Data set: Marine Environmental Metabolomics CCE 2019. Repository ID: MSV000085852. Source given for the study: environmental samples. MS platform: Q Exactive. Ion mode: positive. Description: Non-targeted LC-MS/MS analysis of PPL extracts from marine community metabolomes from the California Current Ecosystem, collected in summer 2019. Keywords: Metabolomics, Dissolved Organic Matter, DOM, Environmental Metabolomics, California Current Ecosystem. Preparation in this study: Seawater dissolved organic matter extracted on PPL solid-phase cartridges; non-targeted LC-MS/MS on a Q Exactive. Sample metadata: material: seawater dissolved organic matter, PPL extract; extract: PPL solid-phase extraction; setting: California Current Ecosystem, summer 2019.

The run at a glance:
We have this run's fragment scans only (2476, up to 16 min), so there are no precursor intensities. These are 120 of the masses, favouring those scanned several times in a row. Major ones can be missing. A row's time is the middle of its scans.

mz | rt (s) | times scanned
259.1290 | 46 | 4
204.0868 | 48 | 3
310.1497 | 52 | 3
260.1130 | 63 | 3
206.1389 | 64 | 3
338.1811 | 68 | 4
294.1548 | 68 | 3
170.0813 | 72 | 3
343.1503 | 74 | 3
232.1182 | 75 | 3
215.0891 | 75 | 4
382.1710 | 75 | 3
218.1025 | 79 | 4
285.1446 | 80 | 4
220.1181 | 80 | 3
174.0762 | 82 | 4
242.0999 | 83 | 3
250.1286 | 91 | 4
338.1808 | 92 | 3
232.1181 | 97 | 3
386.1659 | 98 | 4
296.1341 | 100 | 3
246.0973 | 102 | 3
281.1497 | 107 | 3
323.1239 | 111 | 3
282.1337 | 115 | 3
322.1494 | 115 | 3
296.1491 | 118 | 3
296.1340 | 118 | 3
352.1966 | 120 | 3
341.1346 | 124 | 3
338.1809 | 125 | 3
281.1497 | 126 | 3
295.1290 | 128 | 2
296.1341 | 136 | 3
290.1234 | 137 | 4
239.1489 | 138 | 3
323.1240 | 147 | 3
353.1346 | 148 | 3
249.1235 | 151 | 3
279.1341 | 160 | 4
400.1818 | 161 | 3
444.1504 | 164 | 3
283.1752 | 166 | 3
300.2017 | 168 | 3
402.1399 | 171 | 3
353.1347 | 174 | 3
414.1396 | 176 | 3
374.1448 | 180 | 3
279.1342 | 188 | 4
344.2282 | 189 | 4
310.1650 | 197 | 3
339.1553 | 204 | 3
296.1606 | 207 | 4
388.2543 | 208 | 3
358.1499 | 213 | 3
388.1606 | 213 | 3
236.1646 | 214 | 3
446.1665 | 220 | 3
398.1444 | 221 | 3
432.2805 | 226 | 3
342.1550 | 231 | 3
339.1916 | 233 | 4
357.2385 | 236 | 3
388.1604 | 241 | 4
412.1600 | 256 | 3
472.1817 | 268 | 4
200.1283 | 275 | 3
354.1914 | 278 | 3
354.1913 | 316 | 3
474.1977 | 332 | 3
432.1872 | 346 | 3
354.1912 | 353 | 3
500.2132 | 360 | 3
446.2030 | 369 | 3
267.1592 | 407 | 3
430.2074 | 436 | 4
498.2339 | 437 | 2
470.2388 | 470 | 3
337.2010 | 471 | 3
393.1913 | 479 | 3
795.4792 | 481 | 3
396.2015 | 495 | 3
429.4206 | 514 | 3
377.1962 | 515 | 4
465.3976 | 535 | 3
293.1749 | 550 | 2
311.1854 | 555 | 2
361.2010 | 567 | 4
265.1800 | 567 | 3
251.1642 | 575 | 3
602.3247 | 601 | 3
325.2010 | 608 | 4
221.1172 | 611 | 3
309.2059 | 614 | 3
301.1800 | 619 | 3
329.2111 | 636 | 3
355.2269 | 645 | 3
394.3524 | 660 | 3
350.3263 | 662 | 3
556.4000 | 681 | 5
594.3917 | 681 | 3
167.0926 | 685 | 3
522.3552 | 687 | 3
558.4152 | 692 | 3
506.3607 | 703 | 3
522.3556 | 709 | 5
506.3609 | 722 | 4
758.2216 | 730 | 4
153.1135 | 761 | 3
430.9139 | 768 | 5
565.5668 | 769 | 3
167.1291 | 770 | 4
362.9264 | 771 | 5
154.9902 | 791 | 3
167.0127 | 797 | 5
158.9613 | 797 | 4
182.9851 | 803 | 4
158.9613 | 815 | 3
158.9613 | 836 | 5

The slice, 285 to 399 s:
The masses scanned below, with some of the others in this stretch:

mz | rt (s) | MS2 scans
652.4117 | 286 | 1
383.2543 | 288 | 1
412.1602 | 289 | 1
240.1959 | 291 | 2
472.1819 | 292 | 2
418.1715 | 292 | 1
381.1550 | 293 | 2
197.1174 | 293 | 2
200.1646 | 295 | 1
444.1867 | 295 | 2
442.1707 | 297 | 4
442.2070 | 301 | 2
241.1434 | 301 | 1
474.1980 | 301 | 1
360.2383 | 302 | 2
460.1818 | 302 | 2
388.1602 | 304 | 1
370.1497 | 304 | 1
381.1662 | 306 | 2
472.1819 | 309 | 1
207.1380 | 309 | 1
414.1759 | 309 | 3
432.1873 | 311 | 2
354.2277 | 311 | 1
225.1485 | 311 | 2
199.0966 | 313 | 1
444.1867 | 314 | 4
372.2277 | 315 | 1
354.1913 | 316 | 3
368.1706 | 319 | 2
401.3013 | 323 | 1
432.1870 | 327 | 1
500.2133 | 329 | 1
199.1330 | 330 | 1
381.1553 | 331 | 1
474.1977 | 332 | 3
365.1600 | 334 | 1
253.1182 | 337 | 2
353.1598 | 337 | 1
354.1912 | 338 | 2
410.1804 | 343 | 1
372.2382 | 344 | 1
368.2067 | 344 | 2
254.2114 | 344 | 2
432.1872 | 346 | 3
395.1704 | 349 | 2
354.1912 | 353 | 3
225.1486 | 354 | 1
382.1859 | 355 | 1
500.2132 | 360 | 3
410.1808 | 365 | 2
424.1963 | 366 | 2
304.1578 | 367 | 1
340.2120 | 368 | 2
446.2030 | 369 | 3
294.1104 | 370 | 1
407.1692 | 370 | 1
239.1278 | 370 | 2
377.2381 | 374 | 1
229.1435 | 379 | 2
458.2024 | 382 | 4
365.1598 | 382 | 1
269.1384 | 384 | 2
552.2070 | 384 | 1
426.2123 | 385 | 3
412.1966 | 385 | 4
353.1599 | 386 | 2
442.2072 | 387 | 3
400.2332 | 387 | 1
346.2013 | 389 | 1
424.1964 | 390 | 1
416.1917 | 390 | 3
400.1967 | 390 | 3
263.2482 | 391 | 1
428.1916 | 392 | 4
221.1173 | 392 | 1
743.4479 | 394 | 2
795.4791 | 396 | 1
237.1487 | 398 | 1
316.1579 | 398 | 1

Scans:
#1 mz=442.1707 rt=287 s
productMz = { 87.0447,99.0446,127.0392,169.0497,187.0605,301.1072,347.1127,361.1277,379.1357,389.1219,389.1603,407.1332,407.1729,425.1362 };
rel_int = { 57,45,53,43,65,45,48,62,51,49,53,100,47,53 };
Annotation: Ion C20H28NO10+, likely [M+NH4]+ of C20H24O10; structure open.
Peaks: m/z 87.0447 C4H7O2+ | m/z 99.0446 C5H7O2+ | m/z 127.0392 C6H7O3+ | m/z 169.0497 C8H9O4+ | m/z 187.0605 C8H11O5+ | m/z 301.1072 C17H17O5+ | m/z 347.1127 C18H19O7+

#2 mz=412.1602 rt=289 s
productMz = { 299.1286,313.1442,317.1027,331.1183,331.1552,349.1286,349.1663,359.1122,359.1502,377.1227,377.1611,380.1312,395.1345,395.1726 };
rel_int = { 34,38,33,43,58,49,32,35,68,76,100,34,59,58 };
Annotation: The ion is C19H26NO9+.
Peaks: m/z 299.1286 C18H19O4+ | m/z 317.1027 C17H17O6+ | m/z 331.1183 C18H19O6+ | m/z 349.1286 C18H21O7+ | m/z 395.1345 C19H23O9+

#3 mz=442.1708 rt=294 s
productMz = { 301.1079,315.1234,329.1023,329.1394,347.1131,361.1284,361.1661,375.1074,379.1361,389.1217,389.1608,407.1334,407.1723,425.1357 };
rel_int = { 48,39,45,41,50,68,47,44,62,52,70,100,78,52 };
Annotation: Ion C20H28NO10+, likely [M+NH4]+ of C20H24O10; structure open.
Peaks: m/z 301.1079 C17H17O5+ | m/z 315.1234 C18H19O5+ | m/z 329.1023 C18H17O6+ | m/z 329.1394 C19H21O5+ | m/z 347.1131 C18H19O7+ | m/z 361.1284 C19H21O7+ | m/z 375.1074 C19H19O8+

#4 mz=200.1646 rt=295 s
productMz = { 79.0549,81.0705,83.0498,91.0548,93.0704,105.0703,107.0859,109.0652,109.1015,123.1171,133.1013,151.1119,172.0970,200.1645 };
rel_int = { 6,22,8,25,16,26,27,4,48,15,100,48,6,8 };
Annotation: The ion is C11H22NO2+.
Peaks: m/z 79.0549 C6H7+ | m/z 81.0705 C6H9+ | m/z 83.0498 C5H7O+ | m/z 91.0548 C7H7+ | m/z 93.0704 C7H9+ | m/z 105.0703 C8H9+ | m/z 107.0859 C8H11+ | m/z 109.1015 C8H13+ | m/z 123.1171 C9H15+ | m/z 133.1013 C10H13+ | m/z 151.1119 C10H15O+ | m/z 200.1645 C11H22NO2+ (precursor)

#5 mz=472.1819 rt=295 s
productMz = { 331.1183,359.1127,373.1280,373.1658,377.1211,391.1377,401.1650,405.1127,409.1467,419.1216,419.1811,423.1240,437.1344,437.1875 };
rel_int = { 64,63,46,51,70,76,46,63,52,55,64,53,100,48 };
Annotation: The ion is C21H30NO11+.

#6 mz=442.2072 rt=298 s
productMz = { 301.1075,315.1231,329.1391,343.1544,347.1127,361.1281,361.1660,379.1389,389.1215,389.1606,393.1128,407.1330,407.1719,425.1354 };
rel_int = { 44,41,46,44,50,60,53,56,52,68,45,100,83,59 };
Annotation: Ion C21H32NO9+, likely [M+NH4]+ of C21H28O9; structure open.
Peaks: m/z 315.1231 C18H19O5+ | m/z 329.1391 C19H21O5+ | m/z 343.1544 C20H23O5+ | m/z 347.1127 C18H19O7+ | m/z 361.1281 C19H21O7+ | m/z 361.1660 C20H25O6+ | m/z 379.1389 C19H23O8+ | m/z 389.1606 C21H25O7+ | m/z 407.1719 C21H27O8+

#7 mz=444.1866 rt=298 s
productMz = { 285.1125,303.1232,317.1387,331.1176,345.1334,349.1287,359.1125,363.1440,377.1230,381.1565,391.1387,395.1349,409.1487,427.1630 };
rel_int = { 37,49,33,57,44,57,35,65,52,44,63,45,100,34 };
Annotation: Ion C20H30NO10+, likely [M+NH4]+ of C20H26O10; structure open.
Peaks: m/z 285.1125 C17H17O4+ | m/z 303.1232 C17H19O5+ | m/z 317.1387 C18H21O5+ | m/z 331.1176 C18H19O6+ | m/z 345.1334 C19H21O6+ | m/z 349.1287 C18H21O7+ | m/z 359.1125 C19H19O7+ | m/z 363.1440 C19H23O7+ | m/z 377.1230 C19H21O8+ | m/z 381.1565 C19H25O8+ | m/z 391.1387 C20H23O8+ | m/z 395.1349 C19H23O9+

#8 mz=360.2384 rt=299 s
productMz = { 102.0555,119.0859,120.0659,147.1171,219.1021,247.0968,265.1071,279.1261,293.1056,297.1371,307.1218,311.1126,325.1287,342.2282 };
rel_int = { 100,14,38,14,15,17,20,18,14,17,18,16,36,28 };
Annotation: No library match. No confident formula. Neutral losses: H2O to 342.2282. Fragments with one fitting formula: 147.1171 C11H15+, 120.0659 C4H10NO3+, 119.0859 C9H11+, 102.0555 C4H8NO2+.

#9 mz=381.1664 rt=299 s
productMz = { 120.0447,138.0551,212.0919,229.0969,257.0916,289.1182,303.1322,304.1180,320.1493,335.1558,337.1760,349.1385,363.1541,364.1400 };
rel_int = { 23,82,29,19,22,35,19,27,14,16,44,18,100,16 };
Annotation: Ion C18H25N2O7+, likely [M+H]+ of C18H24N2O7; structure open.
Peaks: m/z 120.0447 C7H6NO+ | m/z 138.0551 C7H8NO2+ | m/z 212.0919 C10H14NO4+ | m/z 229.0969 C13H13N2O2+ | m/z 289.1182 C15H17N2O4+ | m/z 303.1322 C13H21NO7+• | m/z 304.1180 C16H18NO5+ | m/z 320.1493 C17H22NO5+ | m/z 337.1760 C17H25N2O5+ | m/z 364.1400 C18H22NO7+

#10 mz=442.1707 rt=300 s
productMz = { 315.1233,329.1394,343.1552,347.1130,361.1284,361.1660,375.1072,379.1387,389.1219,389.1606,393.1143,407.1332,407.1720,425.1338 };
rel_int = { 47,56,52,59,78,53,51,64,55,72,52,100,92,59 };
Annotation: Ion C20H28NO10+, likely [M+NH4]+ of C20H24O10; structure open.
Peaks: m/z 315.1233 C18H19O5+ | m/z 329.1394 C19H21O5+ | m/z 347.1130 C18H19O7+ | m/z 361.1284 C19H21O7+ | m/z 375.1072 C19H19O8+ | m/z 379.1387 C19H23O8+

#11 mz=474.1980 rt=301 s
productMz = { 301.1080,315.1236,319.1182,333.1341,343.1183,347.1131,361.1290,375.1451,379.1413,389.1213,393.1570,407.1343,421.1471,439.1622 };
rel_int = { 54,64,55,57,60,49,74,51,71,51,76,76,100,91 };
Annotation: Ion C21H32NO11+, likely [M+NH4]+ of C21H28O11; structure open.
Peaks: m/z 315.1236 C18H19O5+ | m/z 333.1341 C18H21O6+ | m/z 343.1183 C19H19O6+ | m/z 347.1131 C18H19O7+ | m/z 361.1290 C19H21O7+ | m/z 375.1451 C20H23O7+ | m/z 407.1343 C20H23O9+ | m/z 439.1622 C21H27O10+

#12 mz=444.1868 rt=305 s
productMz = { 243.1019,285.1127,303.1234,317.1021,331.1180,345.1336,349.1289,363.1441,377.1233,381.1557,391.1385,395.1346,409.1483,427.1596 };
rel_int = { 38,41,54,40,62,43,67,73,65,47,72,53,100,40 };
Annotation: Ion C20H30NO10+, likely [M+NH4]+ of C20H26O10; structure open.
Peaks: m/z 243.1019 C15H15O3+ | m/z 285.1127 C17H17O4+ | m/z 303.1234 C17H19O5+ | m/z 317.1021 C17H17O6+ | m/z 331.1180 C18H19O6+ | m/z 345.1336 C19H21O6+ | m/z 349.1289 C18H21O7+ | m/z 363.1441 C19H23O7+ | m/z 377.1233 C19H21O8+ | m/z 381.1557 C19H25O8+ | m/z 391.1385 C20H23O8+ | m/z 395.1346 C19H23O9+ | m/z 427.1596 C20H27O10+

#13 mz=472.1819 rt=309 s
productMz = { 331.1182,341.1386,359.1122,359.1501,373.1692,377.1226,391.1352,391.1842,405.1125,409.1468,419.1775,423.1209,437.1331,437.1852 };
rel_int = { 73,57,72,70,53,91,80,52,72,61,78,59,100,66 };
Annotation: Ion C21H30NO11+, likely [M+NH4]+ of C21H26O11; structure open.

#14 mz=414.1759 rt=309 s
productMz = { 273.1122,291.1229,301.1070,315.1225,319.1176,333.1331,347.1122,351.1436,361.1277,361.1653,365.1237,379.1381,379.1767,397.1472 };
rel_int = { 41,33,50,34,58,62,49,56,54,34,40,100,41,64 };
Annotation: Ion C19H28NO9+, likely [M+NH4]+ of C19H24O9; structure open.
Peaks: m/z 273.1122 C16H17O4+ | m/z 291.1229 C16H19O5+ | m/z 301.1070 C17H17O5+ | m/z 319.1176 C17H19O6+ | m/z 333.1331 C18H21O6+ | m/z 351.1436 C18H23O7+ | m/z 365.1237 C18H21O8+

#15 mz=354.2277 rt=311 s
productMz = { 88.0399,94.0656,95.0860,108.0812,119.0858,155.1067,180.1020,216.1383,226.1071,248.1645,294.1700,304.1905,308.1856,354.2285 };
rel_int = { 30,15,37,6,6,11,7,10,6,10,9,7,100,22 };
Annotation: Best ion formula, uncertain: C19H32NO5+.
Peaks: m/z 88.0399 C3H6NO2+ | m/z 94.0656 C6H8N+ | m/z 95.0860 C7H11+ | m/z 108.0812 C7H10N+ | m/z 119.0858 C9H11+ | m/z 155.1067 C9H15O2+ | m/z 180.1020 C10H14NO2+ | m/z 226.1071 C11H16NO4+ | m/z 248.1645 C15H22NO2+ | m/z 294.1700 C16H24NO4+ | m/z 308.1856 C17H26NO4+ | m/z 354.2285 C19H32NO5+ (precursor)

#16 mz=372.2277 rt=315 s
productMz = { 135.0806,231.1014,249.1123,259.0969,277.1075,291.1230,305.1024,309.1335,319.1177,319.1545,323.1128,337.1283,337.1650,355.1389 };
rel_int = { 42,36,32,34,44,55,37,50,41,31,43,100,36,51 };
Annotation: Reads as calcium adduct ion (CaC15H37N2O4Na+).

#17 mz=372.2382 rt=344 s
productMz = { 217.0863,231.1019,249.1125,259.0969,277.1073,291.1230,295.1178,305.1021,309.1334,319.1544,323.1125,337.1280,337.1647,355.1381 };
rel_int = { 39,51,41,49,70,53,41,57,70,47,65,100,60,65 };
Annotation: Best ion formula, uncertain: C19H34NO6+. Some main peaks are unassigned, so the spectrum may be mixed.

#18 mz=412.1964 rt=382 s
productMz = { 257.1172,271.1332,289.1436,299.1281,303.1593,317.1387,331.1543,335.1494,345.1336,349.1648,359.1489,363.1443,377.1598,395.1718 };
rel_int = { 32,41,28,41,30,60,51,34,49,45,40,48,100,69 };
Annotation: Ion C20H30NO8+, likely [M+NH4]+ of C20H26O8; structure open.
Peaks: m/z 271.1332 C17H19O3+ | m/z 289.1436 C17H21O4+ | m/z 299.1281 C18H19O4+ | m/z 303.1593 C18H23O4+ | m/z 317.1387 C18H21O5+ | m/z 331.1543 C19H23O5+ | m/z 335.1494 C18H23O6+ | m/z 345.1336 C19H21O6+ | m/z 349.1648 C19H25O6+ | m/z 359.1489 C20H23O6+ | m/z 363.1443 C19H23O7+ | m/z 377.1598 C20H25O7+ | m/z 395.1718 C20H27O8+

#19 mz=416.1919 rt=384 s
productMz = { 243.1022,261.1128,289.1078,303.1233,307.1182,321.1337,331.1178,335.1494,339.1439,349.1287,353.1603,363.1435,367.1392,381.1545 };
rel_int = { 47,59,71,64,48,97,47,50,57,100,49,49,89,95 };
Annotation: Ion C19H30NO9+, likely [M+NH4]+ of C19H26O9; structure open.
Peaks: m/z 289.1078 C16H17O5+ | m/z 303.1233 C17H19O5+ | m/z 307.1182 C16H19O6+ | m/z 321.1337 C17H21O6+ | m/z 331.1178 C18H19O6+ | m/z 335.1494 C18H23O6+ | m/z 339.1439 C17H23O7+ | m/z 349.1287 C18H21O7+ | m/z 353.1603 C18H25O7+ | m/z 367.1392 C18H23O8+ | m/z 381.1545 C19H25O8+

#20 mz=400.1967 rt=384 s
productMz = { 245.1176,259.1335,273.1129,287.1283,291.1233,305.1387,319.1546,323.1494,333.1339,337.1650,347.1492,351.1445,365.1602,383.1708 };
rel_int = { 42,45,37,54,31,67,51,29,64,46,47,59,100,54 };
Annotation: Ion C19H30NO8+, likely [M+NH4]+ of C19H26O8; structure open.
Peaks: m/z 259.1335 C16H19O3+ | m/z 273.1129 C16H17O4+ | m/z 287.1283 C17H19O4+ | m/z 291.1233 C16H19O5+ | m/z 305.1387 C17H21O5+ | m/z 319.1546 C18H23O5+ | m/z 323.1494 C17H23O6+ | m/z 333.1339 C18H21O6+ | m/z 337.1650 C18H25O6+ | m/z 347.1492 C19H23O6+ | m/z 351.1445 C18H23O7+ | m/z 365.1602 C19H25O7+ | m/z 383.1708 C19H27O8+

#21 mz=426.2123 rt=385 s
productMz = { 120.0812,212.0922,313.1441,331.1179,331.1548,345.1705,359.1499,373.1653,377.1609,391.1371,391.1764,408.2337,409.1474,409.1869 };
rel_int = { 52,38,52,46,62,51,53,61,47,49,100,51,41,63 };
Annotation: The ion is C21H32NO8+.
Peaks: m/z 212.0922 C10H14NO4+ | m/z 313.1441 C19H21O4+ | m/z 331.1179 C18H19O6+ | m/z 331.1548 C19H23O5+ | m/z 345.1705 C20H25O5+ | m/z 359.1499 C20H23O6+ | m/z 373.1653 C21H25O6+ | m/z 377.1609 C20H25O7+ | m/z 391.1764 C21H27O7+ | m/z 409.1869 C21H29O8+

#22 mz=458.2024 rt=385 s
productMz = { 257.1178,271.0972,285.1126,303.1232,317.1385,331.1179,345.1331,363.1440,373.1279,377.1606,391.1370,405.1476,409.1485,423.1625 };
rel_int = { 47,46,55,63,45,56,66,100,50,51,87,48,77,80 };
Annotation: Ion C21H32NO10+, likely [M+NH4]+ of C21H28O10; structure open.
Peaks: m/z 317.1385 C18H21O5+ | m/z 331.1179 C18H19O6+ | m/z 345.1331 C19H21O6+ | m/z 363.1440 C19H23O7+ | m/z 377.1606 C20H25O7+

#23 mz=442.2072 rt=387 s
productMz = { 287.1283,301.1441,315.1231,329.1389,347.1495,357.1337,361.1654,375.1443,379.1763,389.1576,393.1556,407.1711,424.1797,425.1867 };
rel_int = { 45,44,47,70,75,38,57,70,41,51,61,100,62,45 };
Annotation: Ion C21H32NO9+, likely [M+NH4]+ of C21H28O9; structure open.
Peaks: m/z 301.1441 C18H21O4+ | m/z 315.1231 C18H19O5+ | m/z 329.1389 C19H21O5+ | m/z 347.1495 C19H23O6+ | m/z 357.1337 C20H21O6+ | m/z 361.1654 C20H25O6+ | m/z 375.1443 C20H23O7+ | m/z 379.1763 C20H27O7+ | m/z 393.1556 C20H25O8+ | m/z 407.1711 C21H27O8+

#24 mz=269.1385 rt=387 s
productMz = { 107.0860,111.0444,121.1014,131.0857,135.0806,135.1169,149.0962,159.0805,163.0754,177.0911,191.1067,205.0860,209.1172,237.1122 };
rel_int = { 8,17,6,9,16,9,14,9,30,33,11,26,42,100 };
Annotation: Ion C14H21O5+, likely [M+H]+ of C14H20O5; structure open.
Peaks: m/z 107.0860 C8H11+ | m/z 111.0444 C6H7O2+ | m/z 121.1014 C9H13+ | m/z 131.0857 C10H11+ | m/z 135.0806 C9H11O+ | m/z 135.1169 C10H15+ | m/z 149.0962 C10H13O+ | m/z 159.0805 C11H11O+ | m/z 163.0754 C10H11O2+ | m/z 177.0911 C11H13O2+ | m/z 191.1067 C12H15O2+ | m/z 205.0860 C12H13O3+ | m/z 209.1172 C12H17O3+ | m/z 237.1122 C13H17O4+

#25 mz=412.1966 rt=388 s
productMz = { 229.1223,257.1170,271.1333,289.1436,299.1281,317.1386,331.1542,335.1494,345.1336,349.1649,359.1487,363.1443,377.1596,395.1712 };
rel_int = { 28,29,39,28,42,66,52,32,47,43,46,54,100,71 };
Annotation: Ion C20H30NO8+, likely [M+NH4]+ of C20H26O8; structure open.
Peaks: m/z 229.1223 C15H17O2+ | m/z 271.1333 C17H19O3+ | m/z 289.1436 C17H21O4+ | m/z 299.1281 C18H19O4+ | m/z 317.1386 C18H21O5+ | m/z 331.1542 C19H23O5+ | m/z 335.1494 C18H23O6+ | m/z 345.1336 C19H21O6+ | m/z 349.1649 C19H25O6+ | m/z 359.1487 C20H23O6+ | m/z 363.1443 C19H23O7+ | m/z 377.1596 C20H25O7+ | m/z 395.1712 C20H27O8+

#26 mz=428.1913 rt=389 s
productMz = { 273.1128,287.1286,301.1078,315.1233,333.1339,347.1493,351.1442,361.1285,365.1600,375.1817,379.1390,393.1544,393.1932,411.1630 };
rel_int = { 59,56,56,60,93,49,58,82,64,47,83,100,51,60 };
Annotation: Ion C20H30NO9+, likely [M+NH4]+ of C20H26O9; structure open.
Peaks: m/z 287.1286 C17H19O4+ | m/z 301.1078 C17H17O5+ | m/z 315.1233 C18H19O5+ | m/z 333.1339 C18H21O6+ | m/z 347.1493 C19H23O6+ | m/z 351.1442 C18H23O7+ | m/z 361.1285 C19H21O7+ | m/z 365.1600 C19H25O7+ | m/z 379.1390 C19H23O8+ | m/z 393.1544 C20H25O8+

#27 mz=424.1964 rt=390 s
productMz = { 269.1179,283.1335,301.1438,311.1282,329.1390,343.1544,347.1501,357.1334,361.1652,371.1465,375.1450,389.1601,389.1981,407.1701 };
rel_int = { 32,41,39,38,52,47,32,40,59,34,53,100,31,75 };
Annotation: Ion C21H30NO8+, likely [M+NH4]+ of C21H26O8; structure open.
Peaks: m/z 283.1335 C18H19O3+ | m/z 301.1438 C18H21O4+ | m/z 311.1282 C19H19O4+ | m/z 329.1390 C19H21O5+ | m/z 343.1544 C20H23O5+ | m/z 347.1501 C19H23O6+ | m/z 357.1334 C20H21O6+ | m/z 361.1652 C20H25O6+ | m/z 375.1450 C20H23O7+ | m/z 389.1601 C21H25O7+ | m/z 407.1701 C21H27O8+

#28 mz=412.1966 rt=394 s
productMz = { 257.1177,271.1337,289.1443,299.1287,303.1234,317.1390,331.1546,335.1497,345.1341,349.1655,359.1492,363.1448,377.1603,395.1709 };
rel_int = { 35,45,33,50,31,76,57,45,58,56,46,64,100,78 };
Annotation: Ion C20H30NO8+, likely [M+NH4]+ of C20H26O8; structure open.
Peaks: m/z 271.1337 C17H19O3+ | m/z 289.1443 C17H21O4+ | m/z 299.1287 C18H19O4+ | m/z 303.1234 C17H19O5+ | m/z 317.1390 C18H21O5+ | m/z 331.1546 C19H23O5+ | m/z 335.1497 C18H23O6+ | m/z 345.1341 C19H21O6+ | m/z 349.1655 C19H25O6+ | m/z 359.1492 C20H23O6+ | m/z 363.1448 C19H23O7+ | m/z 377.1603 C20H25O7+ | m/z 395.1709 C20H27O8+

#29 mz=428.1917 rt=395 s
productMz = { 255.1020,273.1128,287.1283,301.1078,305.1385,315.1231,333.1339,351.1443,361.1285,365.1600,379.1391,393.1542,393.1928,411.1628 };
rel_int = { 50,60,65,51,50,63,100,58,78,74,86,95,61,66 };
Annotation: Ion C20H30NO9+, likely [M+NH4]+ of C20H26O9; structure open.
Peaks: m/z 287.1283 C17H19O4+ | m/z 301.1078 C17H17O5+ | m/z 305.1385 C17H21O5+ | m/z 315.1231 C18H19O5+ | m/z 333.1339 C18H21O6+ | m/z 351.1443 C18H23O7+ | m/z 361.1285 C19H21O7+ | m/z 365.1600 C19H25O7+ | m/z 379.1391 C19H23O8+ | m/z 393.1542 C20H25O8+

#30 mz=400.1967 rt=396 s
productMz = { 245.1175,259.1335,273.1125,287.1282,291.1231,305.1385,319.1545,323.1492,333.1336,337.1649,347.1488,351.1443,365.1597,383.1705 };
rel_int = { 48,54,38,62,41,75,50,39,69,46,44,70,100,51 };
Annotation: The ion is C19H30NO8+.
Peaks: m/z 259.1335 C16H19O3+ | m/z 273.1125 C16H17O4+ | m/z 287.1282 C17H19O4+ | m/z 291.1231 C16H19O5+ | m/z 305.1385 C17H21O5+ | m/z 319.1545 C18H23O5+ | m/z 323.1492 C17H23O6+ | m/z 333.1336 C18H21O6+ | m/z 337.1649 C18H25O6+ | m/z 347.1488 C19H23O6+ | m/z 351.1443 C18H23O7+ | m/z 365.1597 C19H25O7+ | m/z 383.1705 C19H27O8+

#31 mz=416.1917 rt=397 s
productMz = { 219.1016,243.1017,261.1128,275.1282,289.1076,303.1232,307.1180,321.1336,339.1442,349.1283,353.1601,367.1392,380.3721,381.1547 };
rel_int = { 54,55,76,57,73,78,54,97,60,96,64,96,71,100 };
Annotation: Ion C19H30NO9+, likely [M+NH4]+ of C19H26O9; structure open.
Peaks: m/z 219.1016 C13H15O3+ | m/z 275.1282 C16H19O4+ | m/z 289.1076 C16H17O5+ | m/z 303.1232 C17H19O5+ | m/z 307.1180 C16H19O6+ | m/z 321.1336 C17H21O6+ | m/z 339.1442 C17H23O7+ | m/z 349.1283 C18H21O7+ | m/z 353.1601 C18H25O7+ | m/z 367.1392 C18H23O8+ | m/z 381.1547 C19H25O8+

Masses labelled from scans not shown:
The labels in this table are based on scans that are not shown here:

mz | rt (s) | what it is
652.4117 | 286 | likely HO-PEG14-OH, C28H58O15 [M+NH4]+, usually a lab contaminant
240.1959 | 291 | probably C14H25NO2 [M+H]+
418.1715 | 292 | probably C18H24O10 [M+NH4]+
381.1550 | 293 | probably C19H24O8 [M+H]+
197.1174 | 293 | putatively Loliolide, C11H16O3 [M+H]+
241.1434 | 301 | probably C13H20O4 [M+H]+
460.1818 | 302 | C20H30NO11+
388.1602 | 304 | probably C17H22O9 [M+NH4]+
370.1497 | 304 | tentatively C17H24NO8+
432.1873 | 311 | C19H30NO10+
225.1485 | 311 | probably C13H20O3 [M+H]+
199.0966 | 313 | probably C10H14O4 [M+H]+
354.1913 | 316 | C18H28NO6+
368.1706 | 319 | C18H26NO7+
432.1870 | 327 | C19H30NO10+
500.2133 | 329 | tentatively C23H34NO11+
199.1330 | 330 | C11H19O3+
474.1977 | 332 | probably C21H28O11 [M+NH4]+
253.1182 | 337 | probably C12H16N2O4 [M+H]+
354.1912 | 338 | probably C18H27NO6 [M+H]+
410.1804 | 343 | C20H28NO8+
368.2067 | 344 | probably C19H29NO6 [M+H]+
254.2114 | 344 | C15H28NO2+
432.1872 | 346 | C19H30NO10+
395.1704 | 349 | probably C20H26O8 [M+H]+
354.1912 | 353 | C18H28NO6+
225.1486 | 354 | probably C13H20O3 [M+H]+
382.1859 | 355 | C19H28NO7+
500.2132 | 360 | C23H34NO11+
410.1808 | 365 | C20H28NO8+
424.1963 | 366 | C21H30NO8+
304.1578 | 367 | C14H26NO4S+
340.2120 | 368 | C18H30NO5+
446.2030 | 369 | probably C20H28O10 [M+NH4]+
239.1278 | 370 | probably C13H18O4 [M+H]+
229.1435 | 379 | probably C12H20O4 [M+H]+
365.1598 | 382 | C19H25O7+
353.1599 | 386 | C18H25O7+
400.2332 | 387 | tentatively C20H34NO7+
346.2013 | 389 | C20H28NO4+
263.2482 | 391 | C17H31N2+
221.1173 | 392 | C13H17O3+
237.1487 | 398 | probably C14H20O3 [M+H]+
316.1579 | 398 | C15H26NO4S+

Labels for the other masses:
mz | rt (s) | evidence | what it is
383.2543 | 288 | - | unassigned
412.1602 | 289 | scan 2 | C19H26NO9+
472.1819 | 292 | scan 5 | probably C21H30NO11+
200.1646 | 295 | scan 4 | C11H22NO2+
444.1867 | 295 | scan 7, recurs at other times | probably C20H26O10 [M+NH4]+ (perhaps background, or a peak's tail)
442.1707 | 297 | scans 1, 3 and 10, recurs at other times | probably C20H24O10 [M+NH4]+ (perhaps background, or a peak's tail)
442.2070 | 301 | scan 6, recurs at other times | probably C21H28O9 [M+NH4]+ (perhaps background, or a peak's tail)
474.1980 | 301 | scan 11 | probably C21H28O11 [M+NH4]+
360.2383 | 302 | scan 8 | unassigned
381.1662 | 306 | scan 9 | probably C18H24N2O7 [M+H]+
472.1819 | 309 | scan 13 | probably C21H26O11 [M+NH4]+
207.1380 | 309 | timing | probably [M+H-H2O]+ of the molecule that gives 225.1485 (C13H20O3)
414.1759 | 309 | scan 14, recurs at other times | probably C19H24O9 [M+NH4]+ (perhaps background, or a peak's tail)
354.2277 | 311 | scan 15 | tentatively C19H32NO5+
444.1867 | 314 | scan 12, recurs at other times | probably C20H26O10 [M+NH4]+ (perhaps background, or a peak's tail)
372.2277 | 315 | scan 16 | probably a calcium adduct ion
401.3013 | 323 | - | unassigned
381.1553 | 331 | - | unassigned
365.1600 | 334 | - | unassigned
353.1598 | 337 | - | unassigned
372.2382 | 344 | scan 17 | tentatively C19H34NO6+ (the spectrum may be mixed)
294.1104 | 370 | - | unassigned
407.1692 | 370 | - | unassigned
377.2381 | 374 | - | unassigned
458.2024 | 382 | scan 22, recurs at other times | probably C21H28O10 [M+NH4]+ (perhaps background, or a peak's tail)
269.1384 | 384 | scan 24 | probably C14H20O5 [M+H]+
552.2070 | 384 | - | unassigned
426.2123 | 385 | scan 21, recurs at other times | C21H32NO8+ (perhaps background, or a peak's tail)
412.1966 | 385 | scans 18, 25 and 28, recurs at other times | probably C20H26O8 [M+NH4]+ (perhaps background, or a peak's tail)
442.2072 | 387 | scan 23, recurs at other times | probably C21H28O9 [M+NH4]+ (perhaps background, or a peak's tail)
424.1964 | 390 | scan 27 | probably C21H26O8 [M+NH4]+
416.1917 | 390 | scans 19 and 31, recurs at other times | probably C19H26O9 [M+NH4]+ (perhaps background, or a peak's tail)
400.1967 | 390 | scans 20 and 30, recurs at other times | probably C19H26O8 [M+NH4]+ (perhaps background, or a peak's tail)
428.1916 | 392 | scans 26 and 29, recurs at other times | probably C20H26O9 [M+NH4]+ (perhaps background, or a peak's tail)
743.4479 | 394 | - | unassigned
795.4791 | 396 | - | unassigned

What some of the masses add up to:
- At 311 s, 2 masses probably come from one molecule, C13H20O3: 225.1485 [M+H]+ and 207.1380 [M+H-H2O]+.